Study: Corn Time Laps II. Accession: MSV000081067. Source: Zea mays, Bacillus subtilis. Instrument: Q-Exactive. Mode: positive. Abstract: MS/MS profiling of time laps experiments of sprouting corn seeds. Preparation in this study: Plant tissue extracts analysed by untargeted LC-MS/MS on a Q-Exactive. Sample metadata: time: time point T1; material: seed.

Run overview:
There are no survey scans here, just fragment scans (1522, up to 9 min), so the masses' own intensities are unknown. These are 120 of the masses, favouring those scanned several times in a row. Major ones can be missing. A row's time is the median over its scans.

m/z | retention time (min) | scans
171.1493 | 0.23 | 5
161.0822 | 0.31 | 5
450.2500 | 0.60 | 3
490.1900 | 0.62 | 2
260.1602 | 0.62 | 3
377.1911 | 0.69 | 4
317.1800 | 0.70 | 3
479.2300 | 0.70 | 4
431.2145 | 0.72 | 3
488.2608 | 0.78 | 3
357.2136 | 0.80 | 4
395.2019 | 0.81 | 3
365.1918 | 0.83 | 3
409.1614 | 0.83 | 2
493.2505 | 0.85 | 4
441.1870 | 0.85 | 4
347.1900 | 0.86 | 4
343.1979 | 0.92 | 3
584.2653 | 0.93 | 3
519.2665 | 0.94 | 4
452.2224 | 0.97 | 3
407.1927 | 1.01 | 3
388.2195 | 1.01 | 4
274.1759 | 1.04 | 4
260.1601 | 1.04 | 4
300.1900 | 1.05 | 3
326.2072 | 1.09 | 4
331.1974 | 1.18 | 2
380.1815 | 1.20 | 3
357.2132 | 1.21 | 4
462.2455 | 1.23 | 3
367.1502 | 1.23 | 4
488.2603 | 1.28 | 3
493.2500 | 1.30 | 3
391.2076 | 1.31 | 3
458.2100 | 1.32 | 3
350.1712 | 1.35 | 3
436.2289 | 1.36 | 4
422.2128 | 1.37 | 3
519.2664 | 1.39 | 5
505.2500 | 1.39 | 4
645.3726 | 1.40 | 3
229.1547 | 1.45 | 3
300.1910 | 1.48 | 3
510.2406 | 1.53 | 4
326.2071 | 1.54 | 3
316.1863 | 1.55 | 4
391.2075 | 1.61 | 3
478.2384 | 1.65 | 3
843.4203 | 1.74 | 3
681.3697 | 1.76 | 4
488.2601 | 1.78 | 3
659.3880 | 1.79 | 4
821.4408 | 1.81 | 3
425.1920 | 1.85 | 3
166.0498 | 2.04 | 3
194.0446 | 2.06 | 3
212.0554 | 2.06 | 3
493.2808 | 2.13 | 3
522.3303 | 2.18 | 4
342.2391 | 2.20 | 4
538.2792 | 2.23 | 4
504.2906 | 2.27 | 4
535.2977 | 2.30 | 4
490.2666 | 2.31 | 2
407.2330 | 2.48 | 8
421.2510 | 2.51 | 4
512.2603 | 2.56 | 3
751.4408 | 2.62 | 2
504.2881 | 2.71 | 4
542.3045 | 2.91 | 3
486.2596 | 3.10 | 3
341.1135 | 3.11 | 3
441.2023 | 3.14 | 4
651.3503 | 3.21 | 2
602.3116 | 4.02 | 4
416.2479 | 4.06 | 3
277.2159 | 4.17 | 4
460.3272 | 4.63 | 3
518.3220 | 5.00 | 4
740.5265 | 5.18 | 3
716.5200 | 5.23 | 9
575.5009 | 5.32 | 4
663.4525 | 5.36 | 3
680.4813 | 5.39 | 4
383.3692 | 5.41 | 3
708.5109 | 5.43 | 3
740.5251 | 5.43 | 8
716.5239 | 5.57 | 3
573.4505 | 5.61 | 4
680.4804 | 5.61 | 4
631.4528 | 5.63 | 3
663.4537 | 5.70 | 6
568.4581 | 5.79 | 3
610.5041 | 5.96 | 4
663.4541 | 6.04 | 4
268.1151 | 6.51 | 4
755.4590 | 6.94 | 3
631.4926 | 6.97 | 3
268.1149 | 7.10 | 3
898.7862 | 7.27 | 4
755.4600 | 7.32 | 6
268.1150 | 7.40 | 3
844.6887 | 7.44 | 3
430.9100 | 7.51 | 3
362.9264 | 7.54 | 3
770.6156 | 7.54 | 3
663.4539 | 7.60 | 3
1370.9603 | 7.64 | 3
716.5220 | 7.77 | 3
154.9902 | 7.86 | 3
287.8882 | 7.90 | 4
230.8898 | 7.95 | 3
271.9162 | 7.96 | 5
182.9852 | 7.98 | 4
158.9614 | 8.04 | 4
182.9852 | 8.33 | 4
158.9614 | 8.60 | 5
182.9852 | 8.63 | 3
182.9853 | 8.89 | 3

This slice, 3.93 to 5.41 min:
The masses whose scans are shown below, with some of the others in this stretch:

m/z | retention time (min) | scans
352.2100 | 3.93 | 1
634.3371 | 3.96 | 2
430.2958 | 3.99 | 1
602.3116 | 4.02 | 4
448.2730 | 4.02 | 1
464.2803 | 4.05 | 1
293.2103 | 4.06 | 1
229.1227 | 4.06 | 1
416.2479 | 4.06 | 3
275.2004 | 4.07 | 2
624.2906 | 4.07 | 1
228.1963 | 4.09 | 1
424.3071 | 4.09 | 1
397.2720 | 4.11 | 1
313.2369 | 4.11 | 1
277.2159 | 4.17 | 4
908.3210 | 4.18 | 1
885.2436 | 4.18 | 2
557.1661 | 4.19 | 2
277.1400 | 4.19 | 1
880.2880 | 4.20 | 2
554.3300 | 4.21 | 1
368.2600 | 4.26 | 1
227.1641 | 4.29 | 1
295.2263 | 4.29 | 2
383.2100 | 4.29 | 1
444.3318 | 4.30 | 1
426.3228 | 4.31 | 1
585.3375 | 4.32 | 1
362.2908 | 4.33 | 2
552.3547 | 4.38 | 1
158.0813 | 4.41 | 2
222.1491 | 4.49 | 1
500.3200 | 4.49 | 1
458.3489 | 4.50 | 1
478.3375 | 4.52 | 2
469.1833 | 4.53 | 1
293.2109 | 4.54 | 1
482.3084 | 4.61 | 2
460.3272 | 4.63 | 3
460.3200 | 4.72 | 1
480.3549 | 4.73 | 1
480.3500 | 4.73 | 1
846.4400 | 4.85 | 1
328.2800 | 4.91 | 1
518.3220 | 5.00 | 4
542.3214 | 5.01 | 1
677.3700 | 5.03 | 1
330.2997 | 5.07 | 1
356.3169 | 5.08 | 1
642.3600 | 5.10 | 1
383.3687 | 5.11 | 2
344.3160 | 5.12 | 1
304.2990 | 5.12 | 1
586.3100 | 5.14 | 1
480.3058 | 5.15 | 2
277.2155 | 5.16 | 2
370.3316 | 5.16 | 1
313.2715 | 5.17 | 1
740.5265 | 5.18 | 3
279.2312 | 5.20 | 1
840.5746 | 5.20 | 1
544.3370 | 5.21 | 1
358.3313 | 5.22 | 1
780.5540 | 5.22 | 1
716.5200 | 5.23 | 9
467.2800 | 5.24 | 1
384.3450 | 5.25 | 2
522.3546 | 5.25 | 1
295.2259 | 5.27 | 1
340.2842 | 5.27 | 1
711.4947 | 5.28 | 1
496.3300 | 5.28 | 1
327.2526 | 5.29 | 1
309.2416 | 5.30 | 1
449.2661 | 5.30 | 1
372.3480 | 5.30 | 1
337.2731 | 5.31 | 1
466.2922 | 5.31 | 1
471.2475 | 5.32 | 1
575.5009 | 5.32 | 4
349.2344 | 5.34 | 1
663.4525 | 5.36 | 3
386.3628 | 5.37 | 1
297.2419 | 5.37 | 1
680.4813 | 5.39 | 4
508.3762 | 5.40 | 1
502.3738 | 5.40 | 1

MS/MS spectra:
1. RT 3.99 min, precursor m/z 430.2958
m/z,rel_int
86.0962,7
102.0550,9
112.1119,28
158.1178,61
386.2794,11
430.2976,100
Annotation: Ion C26H40NO4+, likely [M+H]+ of C26H39NO4; structure open.
Peaks: 86.0962 C5H12N+ | 102.0550 C4H8NO2+ | 112.1119 C7H14N+ | 158.1178 C8H16NO2+ | 386.2794 C25H38O3+• | 430.2976 precursor

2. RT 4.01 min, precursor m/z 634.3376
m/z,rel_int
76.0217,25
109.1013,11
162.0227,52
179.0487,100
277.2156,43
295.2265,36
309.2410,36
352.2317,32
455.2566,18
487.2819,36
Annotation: Ion formula probably C29H52N3O10S+.
Chance of each structure for C29H51N3O10S [M+H]+: CCCCCC(O)C(CC(=O)CCCCCCCCC(=O)OC)SCC(NC(=O)CCC(N)C(=O)O)C(=O)NCC(=O)O (in silico), p=0.08 | CCCCCCC(=O)CC(SCC(NC(=O)CCC(N)C(=O)O)C(=O)NCC(=O)O)C(O)CCCCCCCC(=O)OC (in silico), p=0.04 | something else, p=0.88
Peaks: 76.0217 C2H6NS+ | 109.1013 C8H13+ | 162.0227 C5H8NO3S+ | 277.2156 C18H29O2+ | 295.2265 C18H31O3+

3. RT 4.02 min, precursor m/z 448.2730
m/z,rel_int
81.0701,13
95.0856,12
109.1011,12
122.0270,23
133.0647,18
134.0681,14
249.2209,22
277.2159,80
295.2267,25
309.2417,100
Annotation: Ion formula probably C22H42NO6S+.
Peaks: 81.0701 C6H9+ | 95.0856 C7H11+ | 109.1011 C8H13+ | 122.0270 C3H8NO2S+ | 133.0647 C9H9O+ | 249.2209 C17H29O+ | 277.2159 C18H29O2+ | 295.2267 C18H31O3+ | 309.2417 C19H33O3+

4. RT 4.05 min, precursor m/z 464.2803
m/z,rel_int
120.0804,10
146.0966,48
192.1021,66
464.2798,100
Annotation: Ion formula probably C29H38NO4+.
Chance of each structure for C29H37NO4 [M+H]+: CC12CCC3c4ccc(OCCNC(Cc5ccccc5)C(=O)O)cc4CCC3C1CCC2O (in silico), p=0.14 | something else, p=0.86
Peaks: 120.0804 C8H10N+ | 146.0966 C10H12N+ | 192.1021 C11H14NO2+ | 464.2798 precursor

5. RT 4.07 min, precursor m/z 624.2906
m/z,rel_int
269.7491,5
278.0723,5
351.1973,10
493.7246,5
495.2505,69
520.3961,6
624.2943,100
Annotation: Ion formula probably C28H47N3NaO9S+. Likely class: Carboxylic acids and derivatives. This scan alone may not settle the call.
Peaks: 495.2505 C23H40N2NaO6S+ | 624.2943 precursor

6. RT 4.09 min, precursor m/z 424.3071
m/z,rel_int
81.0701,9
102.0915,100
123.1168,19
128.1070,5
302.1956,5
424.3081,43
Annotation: Ion C24H42NO5+, likely [M+H]+ of C24H41NO5; structure open.
Peaks: 81.0701 C6H9+ | 102.0915 C5H12NO+ | 123.1168 C9H15+ | 128.1070 C7H14NO+ | 302.1956 C15H28NO5+ | 424.3081 precursor

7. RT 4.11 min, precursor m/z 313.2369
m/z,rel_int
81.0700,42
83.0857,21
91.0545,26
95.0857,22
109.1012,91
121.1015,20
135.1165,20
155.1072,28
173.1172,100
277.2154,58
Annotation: Tentatively the lipid FA 18:2;O2 (C18H32O4, [M+H]+).
Peaks: 81.0700 C6H9+ | 83.0857 C6H11+ | 91.0545 C7H7+ | 95.0857 C7H11+ | 109.1012 C8H13+ | 121.1015 C9H13+ | 135.1165 C10H15+ | 155.1072 C9H15O2+ | 173.1172 C9H17O3+ | 277.2154 C18H29O2+ (loss of 2 H2O)

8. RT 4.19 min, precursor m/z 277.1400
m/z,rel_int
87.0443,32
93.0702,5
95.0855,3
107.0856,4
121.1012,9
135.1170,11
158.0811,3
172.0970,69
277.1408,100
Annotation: The ion is C14H22NaO4+. Another ion of the same compound would help confirm this.

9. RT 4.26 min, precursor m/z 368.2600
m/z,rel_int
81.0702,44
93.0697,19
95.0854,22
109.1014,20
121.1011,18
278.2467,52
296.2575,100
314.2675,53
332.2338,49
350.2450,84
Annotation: Low-mass fragments fit 121.1011 C9H13+, 109.1014 C8H13+, 95.0854 C7H11+, 93.0697 C7H9+, 81.0702 C6H9+. No formula scored well. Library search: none.

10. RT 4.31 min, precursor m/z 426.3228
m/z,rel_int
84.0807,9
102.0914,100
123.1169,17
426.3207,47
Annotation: Ion C24H44NO5+, likely [M+H]+ of C24H43NO5; structure open.
Peaks: 84.0807 C5H10N+ | 102.0914 C5H12NO+ | 123.1169 C9H15+ | 426.3207 precursor

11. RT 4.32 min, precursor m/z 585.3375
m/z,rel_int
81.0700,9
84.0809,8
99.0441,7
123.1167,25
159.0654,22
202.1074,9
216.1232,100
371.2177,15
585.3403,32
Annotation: Ion formula probably C29H49N2O10+.
Peaks: 81.0700 C6H9+ | 84.0809 C5H10N+ | 99.0441 C5H7O2+ | 123.1167 C9H15+ | 159.0654 C7H11O4+ | 202.1074 C9H16NO4+ | 216.1232 C10H18NO4+ | 371.2177 C18H31N2O6+ | 585.3403 precursor

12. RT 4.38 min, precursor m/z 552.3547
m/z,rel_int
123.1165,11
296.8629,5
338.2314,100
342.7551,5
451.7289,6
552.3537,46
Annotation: Low-mass fragments fit 123.1165 C9H15+. Tentative formulas, best first: C30H50NO8+ 0.15. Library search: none.

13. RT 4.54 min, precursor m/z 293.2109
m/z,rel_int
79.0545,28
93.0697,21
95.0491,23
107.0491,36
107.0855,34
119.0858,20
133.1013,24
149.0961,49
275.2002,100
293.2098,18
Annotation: Tentatively the lipid FA 18:4;O (C18H28O3, [M+H]+).
Peaks: 79.0545 C6H7+ | 93.0697 C7H9+ | 95.0491 C6H7O+ | 107.0491 C7H7O+ | 107.0855 C8H11+ | 119.0858 C9H11+ | 133.1013 C10H13+ | 149.0961 C10H13O+ | 275.2002 C18H27O2+ (loss of H2O) | 293.2098 precursor

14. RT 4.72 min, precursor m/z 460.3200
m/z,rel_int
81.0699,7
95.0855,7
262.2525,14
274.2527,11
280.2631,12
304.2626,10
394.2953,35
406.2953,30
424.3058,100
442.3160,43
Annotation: Low-mass fragments fit 95.0855 C7H11+, 81.0699 C6H9+. No formula scored well. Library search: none.

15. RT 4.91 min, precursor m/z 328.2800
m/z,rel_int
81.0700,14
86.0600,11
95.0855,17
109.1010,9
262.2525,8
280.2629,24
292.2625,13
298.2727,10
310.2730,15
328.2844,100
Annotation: Low-mass fragments fit 109.1010 C8H13+, 95.0855 C7H11+, 86.0600 C4H8NO+, 81.0700 C6H9+. No formula scored well. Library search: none.

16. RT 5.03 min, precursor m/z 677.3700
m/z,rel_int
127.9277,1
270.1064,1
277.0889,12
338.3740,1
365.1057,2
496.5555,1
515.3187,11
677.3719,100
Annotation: Ion formula probably C31H58NaO14+.
Peaks: 277.0889 C9H18NaO8+ | 515.3187 C25H48NaO9+ | 677.3719 precursor

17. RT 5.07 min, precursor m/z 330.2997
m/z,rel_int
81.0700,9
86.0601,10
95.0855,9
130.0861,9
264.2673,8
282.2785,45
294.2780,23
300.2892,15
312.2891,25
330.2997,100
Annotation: The ion is C19H40NO3+.
Peaks: 81.0700 C6H9+ | 86.0601 C4H8NO+ | 95.0855 C7H11+ | 130.0861 C6H12NO2+ | 264.2673 C18H34N+ | 282.2785 C18H36NO+ (loss of CH4O2) | 294.2780 C19H36NO+ (loss of 2 H2O) | 300.2892 C18H38NO2+ (loss of CH2O) | 312.2891 C19H38NO2+ (loss of H2O) | 330.2997 precursor

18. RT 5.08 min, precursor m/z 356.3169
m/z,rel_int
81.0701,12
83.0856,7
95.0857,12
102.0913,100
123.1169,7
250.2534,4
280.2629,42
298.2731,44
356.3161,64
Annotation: Ion formula probably C21H42NO3+.
Peaks: 81.0701 C6H9+ | 83.0856 C6H11+ | 95.0857 C7H11+ | 102.0913 C5H12NO+ | 123.1169 C9H15+ | 250.2534 C17H32N+ | 280.2629 C18H34NO+ (loss of C3H8O2) | 298.2731 C18H36NO2+ (loss of C3H6O) | 356.3161 precursor

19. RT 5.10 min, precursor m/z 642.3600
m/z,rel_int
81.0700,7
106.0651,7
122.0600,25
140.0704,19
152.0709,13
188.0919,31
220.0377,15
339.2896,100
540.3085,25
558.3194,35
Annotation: Low-mass fragments fit 106.0651 C7H8N+, 81.0700 C6H9+. Tentative formulas, best first: C29H57NO12P+ 0.10. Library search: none.

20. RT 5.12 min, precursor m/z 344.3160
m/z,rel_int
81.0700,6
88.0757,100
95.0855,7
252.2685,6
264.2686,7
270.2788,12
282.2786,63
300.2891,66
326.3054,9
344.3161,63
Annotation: The ion is C20H42NO3+.
Peaks: 81.0700 C6H9+ | 88.0757 C4H10NO+ | 95.0855 C7H11+ | 252.2685 C17H34N+ (loss of C3H8O3) | 264.2686 C18H34N+ | 270.2788 C17H36NO+ (loss of C3H6O2) | 282.2786 C18H36NO+ (loss of C2H6O2) | 300.2891 C18H38NO2+ (loss of C2H4O) | 326.3054 C20H40NO2+ (loss of H2O) | 344.3161 precursor

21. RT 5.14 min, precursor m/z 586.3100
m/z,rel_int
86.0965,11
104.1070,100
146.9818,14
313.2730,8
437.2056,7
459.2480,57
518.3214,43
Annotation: Low-mass fragments fit 104.1070 C5H14NO+, 86.0965 C5H12N+. No formula scored well. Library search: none.

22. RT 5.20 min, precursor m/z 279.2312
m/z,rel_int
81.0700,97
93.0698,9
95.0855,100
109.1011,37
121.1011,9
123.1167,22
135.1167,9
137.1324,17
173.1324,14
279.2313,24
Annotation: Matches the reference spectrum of FA 18:3: C18H30O2, ion [M+H]+. (fatty acid).
Peaks: 81.0700 C6H9+ | 93.0698 C7H9+ | 95.0855 C7H11+ | 109.1011 C8H13+ | 121.1011 C9H13+ | 123.1167 C9H15+ | 135.1167 C10H15+ | 137.1324 C10H17+ | 279.2313 precursor

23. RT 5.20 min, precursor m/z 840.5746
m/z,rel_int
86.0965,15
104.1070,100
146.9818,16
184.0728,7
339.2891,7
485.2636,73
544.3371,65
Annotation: Tentatively the lipid PS 40:4 (C46H82NO10P, [M+H]+). This spectrum alone may not be enough to confirm it.
Peaks: 86.0965 C5H12N+ | 104.1070 C5H14NO+ | 184.0728 C5H15NO4P+ | 339.2891 C21H39O3+ | 485.2636 C25H42O7P+

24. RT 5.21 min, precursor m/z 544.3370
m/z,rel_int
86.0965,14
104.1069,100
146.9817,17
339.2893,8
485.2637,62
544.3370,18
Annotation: [M+Na]+ of LPC 18:1, C26H52NO7P; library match, given at the level the spectrum supports. The chain is known only by its carbons and double bonds. Compound class: lysophosphatidylcholine.
Peaks: 86.0965 C5H12N+ | 104.1069 C5H14NO+ | 146.9817 C2H5NaO4P+ | 485.2637 C23H43NaO7P+ (loss of C3H9N) | 544.3370 precursor

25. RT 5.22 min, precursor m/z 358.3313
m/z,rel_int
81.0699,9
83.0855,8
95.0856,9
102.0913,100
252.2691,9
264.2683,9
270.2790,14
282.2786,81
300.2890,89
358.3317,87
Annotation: Ion C21H44NO3+, likely [M+H]+ of C21H43NO3; structure open.
Chance of each structure for C21H43NO3 [M+H]+: CCCCCCCCCCCCCCC1OC(C)(C)OC1C(N)CO, p=0.14 | CCCCCCCCCCCCCCC(O)C1OC(C)(C)OCC1N, p=0.06 | something else, p=0.80
Peaks: 81.0699 C6H9+ | 83.0855 C6H11+ | 95.0856 C7H11+ | 102.0913 C5H12NO+ | 252.2691 C17H34N+ | 264.2683 C18H34N+ | 270.2790 C17H36NO+ (loss of C4H8O2) | 282.2786 C18H36NO+ (loss of C3H8O2) | 300.2890 C18H38NO2+ (loss of C3H6O) | 358.3317 precursor

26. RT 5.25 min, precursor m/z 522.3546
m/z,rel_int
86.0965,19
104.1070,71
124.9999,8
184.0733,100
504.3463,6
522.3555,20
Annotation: Elutes with scan 24, and the two masses fit one molecule, C26H52NO7P, as [M+Na]+ there and [M+H]+ here. Level 3: LPC 18:1 | C26H52NO7P | [M+H]+. The chain is known only by its carbons and double bonds.
Peaks: 86.0965 C5H12N+ | 104.1070 C5H14NO+ | 124.9999 C2H6O4P+ | 184.0733 C5H15NO4P+ | 504.3463 C26H51NO6P+ (loss of H2O) | 522.3555 precursor

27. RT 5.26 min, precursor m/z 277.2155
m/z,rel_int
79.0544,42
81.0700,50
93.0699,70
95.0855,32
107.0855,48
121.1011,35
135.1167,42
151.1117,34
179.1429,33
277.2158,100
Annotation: The ion is C18H29O2+.
Peaks: 79.0544 C6H7+ | 81.0700 C6H9+ | 93.0699 C7H9+ | 95.0855 C7H11+ | 107.0855 C8H11+ | 121.1011 C9H13+ | 135.1167 C10H15+ | 151.1117 C10H15O+ | 179.1429 C12H19O+ (loss of C6H10O) | 277.2158 precursor

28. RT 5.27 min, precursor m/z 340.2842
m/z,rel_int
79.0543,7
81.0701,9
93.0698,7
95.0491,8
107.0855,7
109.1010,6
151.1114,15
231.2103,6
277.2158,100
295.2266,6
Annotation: Ion C20H38NO3+, likely [M+NH4]+ of C20H34O3; structure open.
Peaks: 79.0543 C6H7+ | 81.0701 C6H9+ | 93.0698 C7H9+ | 95.0491 C6H7O+ | 107.0855 C8H11+ | 109.1010 C8H13+ | 151.1114 C10H15O+ | 231.2103 C17H27+ | 277.2158 C18H29O2+ | 295.2266 C18H31O3+ (loss of C2H7N)

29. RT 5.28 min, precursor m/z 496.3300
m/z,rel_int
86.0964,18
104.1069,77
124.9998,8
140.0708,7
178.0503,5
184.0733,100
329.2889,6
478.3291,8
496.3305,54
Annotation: Low-mass fragments fit 104.1069 C5H14NO+, 86.0964 C5H12N+. No formula scored well. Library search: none.

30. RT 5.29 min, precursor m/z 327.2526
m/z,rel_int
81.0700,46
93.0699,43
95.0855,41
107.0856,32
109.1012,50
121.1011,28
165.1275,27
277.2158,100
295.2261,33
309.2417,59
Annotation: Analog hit: methyl (2E,6E,10R)-10,11-dihydroxy-3,7,11-trimethyldodeca-2,6-dienoate | COC(=O)C=C(C)CCC=C(C)CCC(O)C(C)(C)O | [M+H]+ | delta +42.0470 | +C3H6. That gives C19H34O4 ([M+H]+). The link is tentative.
Peaks: 81.0700 C6H9+ | 93.0699 C7H9+ | 95.0855 C7H11+ | 107.0856 C8H11+ | 109.1012 C8H13+ | 121.1011 C9H13+ | 165.1275 C11H17O+ | 277.2158 C18H29O2+ | 295.2261 C18H31O3+ (loss of CH4O) | 309.2417 C19H33O3+ (loss of H2O)

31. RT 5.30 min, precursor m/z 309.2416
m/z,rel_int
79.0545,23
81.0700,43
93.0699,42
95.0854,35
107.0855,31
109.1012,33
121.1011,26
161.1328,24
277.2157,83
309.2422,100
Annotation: Elutes with scan 30, and together they fit one molecule, C19H34O4, as [M+H]+ there and [M+H-H2O]+ here. That would make the ion C19H33O3+.
Peaks: 79.0545 C6H7+ | 81.0700 C6H9+ | 93.0699 C7H9+ | 95.0854 C7H11+ | 107.0855 C8H11+ | 109.1012 C8H13+ | 121.1011 C9H13+ | 161.1328 C12H17+ | 277.2157 C18H29O2+ (loss of CH4O) | 309.2422 precursor

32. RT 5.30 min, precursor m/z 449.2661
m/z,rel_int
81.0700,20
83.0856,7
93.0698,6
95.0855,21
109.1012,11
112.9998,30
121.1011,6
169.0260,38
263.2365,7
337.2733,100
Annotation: Ion C22H42O7P+, likely [M+H]+ of C22H41O7P; structure open. Likely class: Glycerophospholipids.
Chance of each structure for C22H41O7P [M+H]+: CCCCCC=CCC=CCCCCCCCC(=O)OCC(O)COP(=O)(O)OC, p=0.44 | CCCCCC=CCC=CCCCCCCCC(=O)OC(CO)COP(=O)(O)OC (in silico), p=0.05 | something else, p=0.51
Peaks: 81.0700 C6H9+ | 83.0856 C6H11+ | 93.0698 C7H9+ | 95.0855 C7H11+ | 109.1012 C8H13+ | 112.9998 CH6O4P+ | 121.1011 C9H13+ | 169.0260 C4H10O5P+ | 263.2365 C18H31O+ | 337.2733 C21H37O3+

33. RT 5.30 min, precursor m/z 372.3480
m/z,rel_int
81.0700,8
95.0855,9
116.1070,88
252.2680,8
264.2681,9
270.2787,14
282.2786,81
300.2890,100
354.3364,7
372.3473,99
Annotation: Ion C22H46NO3+, likely [M+H]+ of C22H45NO3; structure open.
Peaks: 81.0700 C6H9+ | 95.0855 C7H11+ | 116.1070 C6H14NO+ | 252.2680 C17H34N+ | 270.2787 C17H36NO+ | 282.2786 C18H36NO+ (loss of C4H10O2) | 300.2890 C18H38NO2+ (loss of C4H8O) | 354.3364 C22H44NO2+ (loss of H2O) | 372.3473 precursor

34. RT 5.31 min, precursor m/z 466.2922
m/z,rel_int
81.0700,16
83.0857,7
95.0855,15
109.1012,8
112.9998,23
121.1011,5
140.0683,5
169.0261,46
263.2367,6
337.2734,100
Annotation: Comes out with scan 32, and together they fit one molecule, C22H41O7P, as [M+H]+ there and [M+NH4]+ here. [M+NH4]+ of C22H41O7P; a weak lead is CCCCCC=CCC=CCCCCCCCC(=O)OCC(O)COP(=O)(O)OC or something close to it. Likely class: Glycerophospholipids.
Peaks: 81.0700 C6H9+ | 83.0857 C6H11+ | 95.0855 C7H11+ | 109.1012 C8H13+ | 112.9998 CH6O4P+ | 121.1011 C9H13+ | 169.0261 C4H10O5P+ | 263.2367 C18H31O+ | 337.2734 C21H37O3+

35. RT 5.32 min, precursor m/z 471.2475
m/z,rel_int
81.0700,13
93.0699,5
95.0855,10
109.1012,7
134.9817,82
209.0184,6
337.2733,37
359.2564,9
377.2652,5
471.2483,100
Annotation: Elutes with scan 34, and together they fit one molecule, C22H41O7P, as [M+NH4]+ there and [M+Na]+ here. The ion is then C22H41NaO7P+.
Chance of each structure for C22H41O7P [M+Na]+: CCCCCC=CCC=CCCCCCCCC(=O)OCC(O)COP(=O)(O)OC, p=0.43 | CCCCCC=CCC=CCCCCCCCC(=O)OC(CO)COP(=O)(O)OC (in silico), p=0.06 | something else, p=0.51
Peaks: 81.0700 C6H9+ | 93.0699 C7H9+ | 95.0855 C7H11+ | 109.1012 C8H13+ | 134.9817 CH5NaO4P+ | 209.0184 C4H11NaO6P+ | 359.2564 C21H36NaO3+ | 377.2652 C21H38NaO4+ (loss of CH3O3P) | 471.2483 precursor

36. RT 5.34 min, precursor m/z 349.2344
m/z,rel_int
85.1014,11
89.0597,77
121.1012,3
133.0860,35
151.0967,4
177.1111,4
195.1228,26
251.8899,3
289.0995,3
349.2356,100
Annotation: Elutes with scan 30, and together they fit one molecule, C19H34O4, as [M+H]+ there and [M+Na]+ here. The ion is then C19H34NaO4+.
Peaks: 85.1014 C6H13+ | 121.1012 C9H13+ | 151.0967 C6H15O4+ | 349.2356 precursor

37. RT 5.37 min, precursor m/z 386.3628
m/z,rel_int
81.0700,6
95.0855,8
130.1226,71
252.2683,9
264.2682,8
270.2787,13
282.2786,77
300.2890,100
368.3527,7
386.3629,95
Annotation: Ion C23H48NO3+, likely [M+H]+ of C23H47NO3; structure open.
Peaks: 81.0700 C6H9+ | 95.0855 C7H11+ | 130.1226 C7H16NO+ | 252.2683 C17H34N+ | 270.2787 C17H36NO+ | 282.2786 C18H36NO+ | 300.2890 C18H38NO2+ (loss of C5H10O) | 368.3527 C23H46NO2+ (loss of H2O) | 386.3629 precursor

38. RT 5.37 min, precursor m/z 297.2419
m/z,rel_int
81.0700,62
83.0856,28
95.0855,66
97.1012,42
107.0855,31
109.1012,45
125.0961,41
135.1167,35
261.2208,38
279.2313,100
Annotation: The ion is C18H33O3+.
Peaks: 81.0700 C6H9+ | 83.0856 C6H11+ | 95.0855 C7H11+ | 97.1012 C7H13+ | 107.0855 C8H11+ | 109.1012 C8H13+ | 125.0961 C8H13O+ | 135.1167 C10H15+ | 261.2208 C18H29O+ (loss of 2 H2O) | 279.2313 C18H31O2+ (loss of H2O)

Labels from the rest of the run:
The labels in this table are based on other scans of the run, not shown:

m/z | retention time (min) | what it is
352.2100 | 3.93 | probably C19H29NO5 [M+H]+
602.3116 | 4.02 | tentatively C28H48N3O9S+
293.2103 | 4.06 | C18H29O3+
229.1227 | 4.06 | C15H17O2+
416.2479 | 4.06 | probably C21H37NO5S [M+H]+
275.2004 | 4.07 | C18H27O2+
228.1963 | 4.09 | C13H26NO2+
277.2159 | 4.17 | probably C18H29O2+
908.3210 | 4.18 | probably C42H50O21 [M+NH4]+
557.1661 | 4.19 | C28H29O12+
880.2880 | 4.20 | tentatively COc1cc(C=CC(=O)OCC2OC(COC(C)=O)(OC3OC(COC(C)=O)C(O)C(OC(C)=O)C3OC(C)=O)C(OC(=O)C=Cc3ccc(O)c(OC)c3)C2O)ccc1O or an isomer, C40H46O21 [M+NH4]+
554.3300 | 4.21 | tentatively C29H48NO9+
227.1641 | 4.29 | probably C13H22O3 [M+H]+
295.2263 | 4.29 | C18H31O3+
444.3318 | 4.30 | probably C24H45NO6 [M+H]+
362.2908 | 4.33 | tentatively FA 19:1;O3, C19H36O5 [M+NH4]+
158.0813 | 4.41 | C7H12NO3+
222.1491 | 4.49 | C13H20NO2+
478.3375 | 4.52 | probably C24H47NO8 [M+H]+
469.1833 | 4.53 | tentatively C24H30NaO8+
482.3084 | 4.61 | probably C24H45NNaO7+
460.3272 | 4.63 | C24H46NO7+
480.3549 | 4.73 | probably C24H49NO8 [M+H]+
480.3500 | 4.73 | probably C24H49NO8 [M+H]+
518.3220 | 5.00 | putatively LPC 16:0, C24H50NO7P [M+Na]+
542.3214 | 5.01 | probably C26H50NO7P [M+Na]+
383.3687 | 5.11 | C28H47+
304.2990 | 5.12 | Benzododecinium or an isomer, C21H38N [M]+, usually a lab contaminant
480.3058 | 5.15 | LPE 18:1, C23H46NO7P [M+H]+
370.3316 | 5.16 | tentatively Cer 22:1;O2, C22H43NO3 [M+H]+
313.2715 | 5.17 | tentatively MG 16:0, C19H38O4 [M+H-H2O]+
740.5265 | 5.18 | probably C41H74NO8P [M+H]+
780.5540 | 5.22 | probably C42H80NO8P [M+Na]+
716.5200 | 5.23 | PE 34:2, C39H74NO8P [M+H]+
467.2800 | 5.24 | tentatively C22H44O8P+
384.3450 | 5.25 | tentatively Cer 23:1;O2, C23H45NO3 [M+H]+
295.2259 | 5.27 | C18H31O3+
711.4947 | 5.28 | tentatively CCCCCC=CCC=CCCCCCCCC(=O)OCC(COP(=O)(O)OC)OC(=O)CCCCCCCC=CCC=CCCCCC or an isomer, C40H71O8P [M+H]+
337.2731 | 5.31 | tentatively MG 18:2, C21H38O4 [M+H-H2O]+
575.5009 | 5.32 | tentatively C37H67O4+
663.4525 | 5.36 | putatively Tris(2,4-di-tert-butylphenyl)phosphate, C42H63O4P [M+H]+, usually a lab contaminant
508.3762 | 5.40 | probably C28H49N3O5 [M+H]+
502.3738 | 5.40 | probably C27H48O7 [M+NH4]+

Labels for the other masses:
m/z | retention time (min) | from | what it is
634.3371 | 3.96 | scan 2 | tentatively C29H52N3O10S+
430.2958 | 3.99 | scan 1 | probably C26H39NO4 [M+H]+
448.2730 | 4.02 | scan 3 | tentatively C22H42NO6S+
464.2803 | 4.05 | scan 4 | tentatively C29H38NO4+
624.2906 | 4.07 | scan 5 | tentatively C28H47N3NaO9S+
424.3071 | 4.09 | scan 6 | probably C24H41NO5 [M+H]+
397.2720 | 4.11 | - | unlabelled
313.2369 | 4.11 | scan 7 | tentatively FA 18:2;O2, C18H32O4 [M+H]+
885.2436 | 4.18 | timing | probably [M+Na]+ of the molecule that gives 880.2880 (C40H46O21)
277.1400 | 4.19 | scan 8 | probably C14H22NaO4+
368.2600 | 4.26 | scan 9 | unlabelled
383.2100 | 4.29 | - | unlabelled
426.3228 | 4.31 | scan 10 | probably C24H43NO5 [M+H]+
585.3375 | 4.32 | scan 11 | tentatively C29H49N2O10+
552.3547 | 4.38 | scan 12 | unlabelled
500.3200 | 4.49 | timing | probably [M+Na]+ of the molecule that gives 478.3375 (C24H47NO8)
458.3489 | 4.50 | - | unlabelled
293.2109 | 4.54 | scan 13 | tentatively FA 18:4;O, C18H28O3 [M+H]+
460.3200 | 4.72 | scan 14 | unlabelled
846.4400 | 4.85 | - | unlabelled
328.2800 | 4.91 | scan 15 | unlabelled
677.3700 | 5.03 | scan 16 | tentatively C31H58NaO14+
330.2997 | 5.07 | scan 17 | C19H40NO3+
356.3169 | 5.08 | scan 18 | tentatively C21H42NO3+
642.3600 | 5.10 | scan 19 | unlabelled
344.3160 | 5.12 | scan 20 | C20H42NO3+
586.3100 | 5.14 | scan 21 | unlabelled
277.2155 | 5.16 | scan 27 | C18H29O2+
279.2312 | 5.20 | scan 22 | putatively FA 18:3, C18H30O2 [M+H]+
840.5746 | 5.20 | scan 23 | tentatively PS 40:4, C46H82NO10P [M+H]+
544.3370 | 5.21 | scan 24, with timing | probably [M+Na]+ of the molecule that gives 522.3546 (LPC 18:1)
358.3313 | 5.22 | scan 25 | probably C21H43NO3 [M+H]+
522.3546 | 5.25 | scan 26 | LPC 18:1, C26H52NO7P [M+H]+
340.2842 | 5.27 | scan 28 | probably C20H34O3 [M+NH4]+
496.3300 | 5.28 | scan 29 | unlabelled
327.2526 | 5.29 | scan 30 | probably C19H34O4 [M+H]+
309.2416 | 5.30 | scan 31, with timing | probably [M+H-H2O]+ of the molecule that gives 327.2526 (C19H34O4)
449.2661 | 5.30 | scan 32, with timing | probably [M+H]+ of the molecule that gives 466.2922 (tentatively CCCCCC=CCC=CCCCCCCCC(=O)OCC(O)COP(=O)(O)OC or an isomer)
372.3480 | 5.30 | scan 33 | probably C22H45NO3 [M+H]+
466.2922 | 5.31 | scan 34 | tentatively CCCCCC=CCC=CCCCCCCCC(=O)OCC(O)COP(=O)(O)OC or an isomer, C22H41O7P [M+NH4]+
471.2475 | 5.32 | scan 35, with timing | probably [M+Na]+ of the molecule that gives 466.2922 (tentatively CCCCCC=CCC=CCCCCCCCC(=O)OCC(O)COP(=O)(O)OC or an isomer)
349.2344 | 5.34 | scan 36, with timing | probably [M+Na]+ of the molecule that gives 327.2526 (C19H34O4)
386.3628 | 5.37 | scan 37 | probably C23H47NO3 [M+H]+
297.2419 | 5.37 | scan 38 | C18H33O3+
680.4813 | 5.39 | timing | probably [M+NH4]+ of the molecule that gives 663.4525 (putatively Tris(2,4-di-tert-butylphenyl)phosphate), usually a lab contaminant

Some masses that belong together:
- At 4.20 min, 2 masses probably come from one molecule, tentatively COc1cc(C=CC(=O)OCC2OC(COC(C)=O)(OC3OC(COC(C)=O)C(O)C(OC(C)=O)C3OC(C)=O)C(OC(=O)C=Cc3ccc(O)c(OC)c3)C2O)ccc1O or an isomer (C40H46O21): 880.2880 [M+NH4]+ and 885.2436 [M+Na]+.
- At 4.52 min, 2 masses probably come from one molecule, C24H47NO8: 478.3375 [M+H]+ and 500.3200 [M+Na]+.
- At 5.25 min, 2 masses probably come from one molecule, LPC 18:1 (C26H52NO7P): 522.3546 [M+H]+ and 544.3370 [M+Na]+.
- At 5.29 min, 3 masses probably come from one molecule, C19H34O4: 327.2526 [M+H]+, 349.2344 [M+Na]+ and 309.2416 [M+H-H2O]+.
- At 5.31 min, 3 masses probably come from one molecule, tentatively CCCCCC=CCC=CCCCCCCCC(=O)OCC(O)COP(=O)(O)OC or an isomer (C22H41O7P): 466.2922 [M+NH4]+, 449.2661 [M+H]+ and 471.2475 [M+Na]+.
- At 5.36 min, 2 masses probably come from one molecule, putatively Tris(2,4-di-tert-butylphenyl)phosphate (C42H63O4P), usually a lab contaminant: 663.4525 [M+H]+ and 680.4813 [M+NH4]+.